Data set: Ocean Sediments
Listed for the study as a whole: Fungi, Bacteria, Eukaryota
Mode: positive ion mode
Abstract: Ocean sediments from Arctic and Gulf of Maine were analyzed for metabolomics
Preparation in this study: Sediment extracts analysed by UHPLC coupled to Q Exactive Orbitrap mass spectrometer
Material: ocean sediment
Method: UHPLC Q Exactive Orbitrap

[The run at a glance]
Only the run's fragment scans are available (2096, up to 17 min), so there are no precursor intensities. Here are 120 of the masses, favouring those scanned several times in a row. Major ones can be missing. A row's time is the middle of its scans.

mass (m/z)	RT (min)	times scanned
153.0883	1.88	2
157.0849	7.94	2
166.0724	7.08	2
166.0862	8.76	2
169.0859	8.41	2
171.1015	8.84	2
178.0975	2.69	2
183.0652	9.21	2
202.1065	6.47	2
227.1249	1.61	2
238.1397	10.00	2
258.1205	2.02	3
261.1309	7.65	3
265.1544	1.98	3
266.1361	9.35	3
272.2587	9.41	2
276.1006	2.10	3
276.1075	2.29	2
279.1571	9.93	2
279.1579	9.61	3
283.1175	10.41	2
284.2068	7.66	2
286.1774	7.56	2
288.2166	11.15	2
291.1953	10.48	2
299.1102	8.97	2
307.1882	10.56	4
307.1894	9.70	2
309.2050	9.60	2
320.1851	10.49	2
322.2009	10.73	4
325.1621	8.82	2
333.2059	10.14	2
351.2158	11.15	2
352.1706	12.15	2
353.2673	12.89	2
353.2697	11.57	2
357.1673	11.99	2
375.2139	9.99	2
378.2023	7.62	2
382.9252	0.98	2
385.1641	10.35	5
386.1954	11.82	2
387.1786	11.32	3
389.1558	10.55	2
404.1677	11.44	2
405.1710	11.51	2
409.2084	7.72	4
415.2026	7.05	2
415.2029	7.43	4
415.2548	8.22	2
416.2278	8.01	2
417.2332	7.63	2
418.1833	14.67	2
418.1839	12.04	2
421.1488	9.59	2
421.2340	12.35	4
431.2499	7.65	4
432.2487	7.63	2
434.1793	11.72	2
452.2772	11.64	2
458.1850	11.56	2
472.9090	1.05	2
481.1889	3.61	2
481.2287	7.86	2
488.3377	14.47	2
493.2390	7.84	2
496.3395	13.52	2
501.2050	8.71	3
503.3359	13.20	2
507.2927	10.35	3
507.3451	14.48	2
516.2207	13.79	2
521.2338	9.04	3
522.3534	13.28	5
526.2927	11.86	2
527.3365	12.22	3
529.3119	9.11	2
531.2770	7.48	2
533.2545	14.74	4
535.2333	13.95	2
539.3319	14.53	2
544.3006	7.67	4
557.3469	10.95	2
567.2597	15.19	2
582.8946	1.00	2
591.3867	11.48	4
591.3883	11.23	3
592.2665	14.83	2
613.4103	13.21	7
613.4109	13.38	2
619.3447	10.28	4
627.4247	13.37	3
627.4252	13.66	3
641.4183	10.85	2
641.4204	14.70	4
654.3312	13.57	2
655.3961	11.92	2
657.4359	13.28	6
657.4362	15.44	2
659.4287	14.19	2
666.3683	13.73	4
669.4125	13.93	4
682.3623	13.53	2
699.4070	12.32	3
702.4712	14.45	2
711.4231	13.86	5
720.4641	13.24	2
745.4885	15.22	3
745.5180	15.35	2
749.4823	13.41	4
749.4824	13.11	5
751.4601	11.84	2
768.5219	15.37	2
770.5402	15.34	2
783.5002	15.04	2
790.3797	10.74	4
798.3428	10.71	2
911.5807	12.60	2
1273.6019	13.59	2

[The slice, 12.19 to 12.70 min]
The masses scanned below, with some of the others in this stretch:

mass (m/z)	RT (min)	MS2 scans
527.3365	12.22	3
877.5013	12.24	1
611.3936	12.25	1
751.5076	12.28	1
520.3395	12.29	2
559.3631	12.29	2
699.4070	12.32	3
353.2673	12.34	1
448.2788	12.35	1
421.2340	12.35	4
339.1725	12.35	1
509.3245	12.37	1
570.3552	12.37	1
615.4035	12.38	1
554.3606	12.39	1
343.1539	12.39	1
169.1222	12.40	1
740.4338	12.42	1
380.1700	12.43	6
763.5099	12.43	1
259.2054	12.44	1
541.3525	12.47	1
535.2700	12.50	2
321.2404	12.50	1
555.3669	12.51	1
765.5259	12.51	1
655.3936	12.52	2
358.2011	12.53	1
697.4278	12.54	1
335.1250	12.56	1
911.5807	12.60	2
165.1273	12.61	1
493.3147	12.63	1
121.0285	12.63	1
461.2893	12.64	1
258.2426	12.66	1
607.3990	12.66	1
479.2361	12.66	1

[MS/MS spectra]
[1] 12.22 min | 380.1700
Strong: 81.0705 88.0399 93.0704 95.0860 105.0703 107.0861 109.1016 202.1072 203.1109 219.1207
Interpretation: Ion C19H26NO7+, likely [M+H]+ of C19H25NO7; structure open. This scan alone may not settle the call.

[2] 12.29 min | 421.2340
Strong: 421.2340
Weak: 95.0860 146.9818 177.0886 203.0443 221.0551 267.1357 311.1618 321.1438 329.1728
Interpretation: Fragments: 321.1438 C12H27NaO6P+, 146.9818 C2H5NaO4P+. Ion C18H39NaO7P+, likely [M+Na]+ of C18H39O7P; structure open. Likely class: Organic phosphoric acids and derivatives.
Possible structures for C18H39O7P [M+Na]+ (probability): Tri(butoxyethyl)phosphate, CCCCOCCOP(=O)(OCCOCCCC)OCCOCCCC, p=0.16 | something else, p=0.84

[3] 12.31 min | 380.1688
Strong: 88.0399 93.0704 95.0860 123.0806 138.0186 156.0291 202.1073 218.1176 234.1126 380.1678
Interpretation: Neutral losses: C6H10O4 to 234.1126, C6H10O5 to 218.1176. Small ions: 123.0806 C8H11O+, 95.0860 C7H11+, 93.0704 C7H9+, 88.0399 C3H6NO2+. No formula scored well. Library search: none.

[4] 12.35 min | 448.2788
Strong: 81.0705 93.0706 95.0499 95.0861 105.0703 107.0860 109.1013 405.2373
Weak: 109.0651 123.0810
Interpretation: Small ions: 109.1013 C8H13+, 105.0703 C8H9+, 95.0861 C7H11+, 93.0706 C7H9+, 81.0705 C6H9+. No formula scored well. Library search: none.

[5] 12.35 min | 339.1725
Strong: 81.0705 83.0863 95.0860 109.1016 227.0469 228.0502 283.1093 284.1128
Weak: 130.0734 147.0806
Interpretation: Small ions: 109.1016 C8H13+, 95.0860 C7H11+, 81.0705 C6H9+. No formula scored well. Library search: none.

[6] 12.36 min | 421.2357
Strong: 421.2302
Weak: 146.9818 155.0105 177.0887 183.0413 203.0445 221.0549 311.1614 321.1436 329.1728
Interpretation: No formula scored well. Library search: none.

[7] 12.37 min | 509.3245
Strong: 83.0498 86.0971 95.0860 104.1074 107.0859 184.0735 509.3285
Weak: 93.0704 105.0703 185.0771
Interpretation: Small ions: 107.0859 C8H11+, 104.1074 C5H14NO+, 95.0860 C7H11+, 93.0704 C7H9+, 83.0498 C5H7O+. Often a marker: 104.1074 (choline); isomers are possible. No formula scored well. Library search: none.

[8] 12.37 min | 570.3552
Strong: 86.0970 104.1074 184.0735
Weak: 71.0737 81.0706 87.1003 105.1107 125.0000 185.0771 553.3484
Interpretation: Peaks explained: 184.0735 C5H15NO4P+, 104.1074 C5H14NO+, 86.0970 C5H12N+. Lipid: LPC 22:5 (C30H52NO7P, [M+H]+).

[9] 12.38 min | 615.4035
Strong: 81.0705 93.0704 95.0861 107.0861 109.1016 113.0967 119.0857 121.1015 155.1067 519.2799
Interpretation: Ion C40H55O5+, likely [M+H]+ of C40H54O5; structure open. Likely class: Prenol lipids.

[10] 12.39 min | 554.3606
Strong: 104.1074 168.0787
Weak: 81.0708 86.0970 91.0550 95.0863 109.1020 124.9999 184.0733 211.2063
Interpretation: Ion formula probably C30H53NO6P+. Likely class: Glycerophospholipids.

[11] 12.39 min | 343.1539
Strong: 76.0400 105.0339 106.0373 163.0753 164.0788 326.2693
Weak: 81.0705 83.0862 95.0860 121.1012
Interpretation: Assigned product ions: 163.0753 C10H11O2+, 121.1012 C9H13+, 105.0339 C7H5O+, 95.0860 C7H11+, 83.0862 C6H11+, 81.0705 C6H9+. Ion C20H23O5+, likely [M+H]+ of C20H22O5; structure open.

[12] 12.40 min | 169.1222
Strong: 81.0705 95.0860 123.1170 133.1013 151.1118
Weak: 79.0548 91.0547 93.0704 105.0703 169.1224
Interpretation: Ion C10H17O2+, likely [M+H]+ of C10H16O2; structure open.
Possible structures for C10H16O2 [M+H]+ (probability): Chrysanthemic acid, CC(C)=CC1C(C(=O)O)C1(C)C, p=0.05 | CC1COC(=O)C2C(C)CCC12, p=0.05 | something else, p=0.90

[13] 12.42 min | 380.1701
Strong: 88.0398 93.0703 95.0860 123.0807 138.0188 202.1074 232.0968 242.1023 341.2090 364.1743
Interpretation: Ion C19H26NO7+, likely [M+H]+ of C19H25NO7; structure open.

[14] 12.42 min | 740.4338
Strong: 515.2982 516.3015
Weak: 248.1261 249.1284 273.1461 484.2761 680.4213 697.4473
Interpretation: Ion formula probably C40H63NNaO10+.

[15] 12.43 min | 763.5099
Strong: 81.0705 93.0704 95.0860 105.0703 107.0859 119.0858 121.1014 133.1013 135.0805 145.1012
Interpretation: Small ions: 135.0805 C9H11O+, 121.1014 C9H13+, 107.0859 C8H11+, 95.0860 C7H11+, 93.0704 C7H9+. No formula scored well. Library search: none.

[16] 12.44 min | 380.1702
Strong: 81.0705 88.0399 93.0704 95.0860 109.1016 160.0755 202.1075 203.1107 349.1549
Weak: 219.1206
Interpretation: Ion C19H26NO7+, likely [M+H]+ of C19H25NO7; structure open. This scan alone may not settle the call.

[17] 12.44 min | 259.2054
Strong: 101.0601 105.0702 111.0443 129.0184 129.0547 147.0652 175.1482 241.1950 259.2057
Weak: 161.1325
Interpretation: Neutral losses: H2O to 241.1950. Fragments: 241.1950 C18H25+, 175.1482 C13H19+, 161.1325 C12H17+, 105.0702 C8H9+. Ion formula probably C18H27O+.

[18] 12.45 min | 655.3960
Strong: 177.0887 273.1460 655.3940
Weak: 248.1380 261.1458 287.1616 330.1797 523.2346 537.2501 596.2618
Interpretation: No formula scored well. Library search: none.

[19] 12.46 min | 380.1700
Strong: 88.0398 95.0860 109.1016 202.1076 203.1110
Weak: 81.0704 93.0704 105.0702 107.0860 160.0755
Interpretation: Ion C19H26NO7+, likely [M+H]+ of C19H25NO7; structure open. This scan alone may not settle the call.

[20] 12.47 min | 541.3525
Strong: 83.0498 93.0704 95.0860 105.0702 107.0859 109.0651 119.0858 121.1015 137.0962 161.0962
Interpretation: Assigned product ions: 161.0962 C11H13O+, 109.0651 C7H9O+, 107.0859 C8H11+, 95.0860 C7H11+, 93.0704 C7H9+, 83.0498 C5H7O+. Composition C33H49O6+; not identified further.

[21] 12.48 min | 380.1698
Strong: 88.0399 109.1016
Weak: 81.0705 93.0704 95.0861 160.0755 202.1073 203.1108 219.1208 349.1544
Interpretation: Ion C19H26NO7+, likely [M+H]+ of C19H25NO7; structure open. This scan alone may not settle the call.

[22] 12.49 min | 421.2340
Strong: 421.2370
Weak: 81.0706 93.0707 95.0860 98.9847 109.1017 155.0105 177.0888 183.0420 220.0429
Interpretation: Small ions: 109.1017 C8H13+, 95.0860 C7H11+. No formula scored well. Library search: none.

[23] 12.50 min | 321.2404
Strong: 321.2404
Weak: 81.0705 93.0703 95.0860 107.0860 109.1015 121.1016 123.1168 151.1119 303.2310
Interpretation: Neutral losses: H2O to 303.2310. Small ions: 109.1015 C8H13+, 107.0860 C8H11+, 95.0860 C7H11+, 93.0703 C7H9+, 81.0705 C6H9+. Formula candidates: C18H34NaO3+ 0.16. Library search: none.

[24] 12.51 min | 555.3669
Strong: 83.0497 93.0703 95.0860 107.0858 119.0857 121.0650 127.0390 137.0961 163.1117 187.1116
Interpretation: Composition C34H51O6+; not identified further.

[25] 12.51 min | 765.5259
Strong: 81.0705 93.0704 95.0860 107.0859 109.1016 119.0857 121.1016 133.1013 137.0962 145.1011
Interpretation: Small ions: 137.0962 C9H13O+, 121.1016 C9H13+, 107.0859 C8H11+, 95.0860 C7H11+, 93.0704 C7H9+. No formula scored well. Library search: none.

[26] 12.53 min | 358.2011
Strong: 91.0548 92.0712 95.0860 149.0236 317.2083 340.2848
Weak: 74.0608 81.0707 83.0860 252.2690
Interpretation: Peaks explained: 149.0236 C8H5O3+, 95.0860 C7H11+, 91.0548 C7H7+. Ion formula probably C21H28NO4+.

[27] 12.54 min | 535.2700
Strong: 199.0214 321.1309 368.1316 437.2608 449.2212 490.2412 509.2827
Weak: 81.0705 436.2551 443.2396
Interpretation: Small ions: 81.0705 C6H9+. No formula scored well. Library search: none.

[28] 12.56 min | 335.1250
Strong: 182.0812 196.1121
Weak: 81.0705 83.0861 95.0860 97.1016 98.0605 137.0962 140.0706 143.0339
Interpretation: Small ions: 140.0706 C7H10NO2+, 98.0605 C5H8NO+, 97.1016 C7H13+, 95.0860 C7H11+. No formula scored well. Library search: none.

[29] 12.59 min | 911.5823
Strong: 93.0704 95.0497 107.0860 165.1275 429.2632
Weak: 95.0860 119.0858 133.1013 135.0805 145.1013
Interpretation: Small ions: 165.1275 C11H17O+, 107.0860 C8H11+, 95.0860 C7H11+, 95.0497 C6H7O+, 93.0704 C7H9+. No formula scored well. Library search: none.

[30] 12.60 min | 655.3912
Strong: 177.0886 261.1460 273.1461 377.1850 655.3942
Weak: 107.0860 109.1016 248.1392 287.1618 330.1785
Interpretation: Small ions: 109.1016 C8H13+, 107.0860 C8H11+. No formula scored well. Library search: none.

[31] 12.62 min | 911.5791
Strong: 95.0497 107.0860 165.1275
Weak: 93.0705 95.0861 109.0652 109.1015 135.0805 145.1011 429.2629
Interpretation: Small ions: 165.1275 C11H17O+, 107.0860 C8H11+, 95.0861 C7H11+, 95.0497 C6H7O+, 93.0705 C7H9+. No formula scored well. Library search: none.

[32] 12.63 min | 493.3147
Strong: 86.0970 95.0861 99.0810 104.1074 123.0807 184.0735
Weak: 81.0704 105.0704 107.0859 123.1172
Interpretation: Small ions: 123.0807 C8H11O+, 104.1074 C5H14NO+, 99.0810 C6H11O+, 95.0861 C7H11+, 86.0970 C5H12N+. Often a marker: 104.1074 (choline); isomers are possible. No formula scored well. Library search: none.

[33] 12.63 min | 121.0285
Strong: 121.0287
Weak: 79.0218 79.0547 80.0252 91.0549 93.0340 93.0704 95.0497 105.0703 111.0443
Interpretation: Neutral losses: CO to 93.0340. Composition C7H5O2+; not identified further.

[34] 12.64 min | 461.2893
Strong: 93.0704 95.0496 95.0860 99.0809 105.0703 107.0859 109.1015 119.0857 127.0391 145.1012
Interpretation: Composition C27H41O6+; not identified further.

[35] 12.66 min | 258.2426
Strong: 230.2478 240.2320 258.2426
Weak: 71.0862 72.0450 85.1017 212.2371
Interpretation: Assigned ions: 240.2320 C15H30NO+, 230.2478 C14H32NO+. Ion C15H32NO2+, likely [M+H]+ of C15H31NO2; structure open.

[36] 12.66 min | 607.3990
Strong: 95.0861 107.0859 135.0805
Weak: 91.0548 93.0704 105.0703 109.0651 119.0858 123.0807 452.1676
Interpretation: Small ions: 135.0805 C9H11O+, 107.0859 C8H11+, 105.0703 C8H9+, 95.0861 C7H11+, 91.0548 C7H7+. Often a marker: 91.0548 (benzyl or tropylium); isomers are possible. Formula candidates: C38H55O6+ 0.82. The first would be C38H54O6 as [M+H]+. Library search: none.

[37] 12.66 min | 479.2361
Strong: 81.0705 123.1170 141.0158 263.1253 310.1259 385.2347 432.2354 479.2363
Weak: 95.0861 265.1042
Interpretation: Assigned ions: 385.2347 C19H33N2O6+, 310.1259 C13H21NNaO6+, 141.0158 C4H6NaO4+, 123.1170 C9H15+. Ion C22H36N2NaO8+, likely [M+Na]+ of C22H36N2O8; structure open. Likely class: Prenol lipids.

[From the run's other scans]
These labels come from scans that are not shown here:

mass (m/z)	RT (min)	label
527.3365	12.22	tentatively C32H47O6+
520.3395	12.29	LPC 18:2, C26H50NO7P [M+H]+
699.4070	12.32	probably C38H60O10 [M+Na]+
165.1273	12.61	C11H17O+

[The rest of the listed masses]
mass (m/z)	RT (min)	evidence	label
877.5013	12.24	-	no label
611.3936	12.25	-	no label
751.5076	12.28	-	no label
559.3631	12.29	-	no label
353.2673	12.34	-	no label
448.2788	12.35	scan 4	no label
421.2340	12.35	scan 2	probably C18H39O7P [M+Na]+
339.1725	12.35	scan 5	no label
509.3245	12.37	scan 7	no label
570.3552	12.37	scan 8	LPC 22:5, C30H52NO7P [M+H]+
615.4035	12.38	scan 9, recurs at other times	probably C40H54O5 [M+H]+ (perhaps background, or a peak's tail)
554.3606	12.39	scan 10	tentatively C30H53NO6P+
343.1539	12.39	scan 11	probably C20H22O5 [M+H]+
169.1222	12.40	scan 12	probably C10H16O2 [M+H]+
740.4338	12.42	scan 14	tentatively C40H63NNaO10+
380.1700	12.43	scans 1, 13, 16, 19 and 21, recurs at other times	probably C19H25NO7 [M+H]+ (perhaps background, or a peak's tail)
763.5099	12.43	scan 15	no label
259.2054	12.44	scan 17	tentatively C18H27O+
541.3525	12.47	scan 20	C33H49O6+
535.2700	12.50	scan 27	no label
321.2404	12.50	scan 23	no label
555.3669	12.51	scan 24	C34H51O6+
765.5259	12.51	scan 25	no label
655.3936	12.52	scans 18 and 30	no label
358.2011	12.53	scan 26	tentatively C21H28NO4+
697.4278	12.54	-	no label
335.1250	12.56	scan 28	no label
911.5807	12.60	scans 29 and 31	no label
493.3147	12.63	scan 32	no label
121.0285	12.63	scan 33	probably C7H5O2+
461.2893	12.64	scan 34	C27H41O6+
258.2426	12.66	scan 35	probably C15H31NO2 [M+H]+
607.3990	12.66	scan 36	no label
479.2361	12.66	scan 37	probably C22H36N2O8 [M+Na]+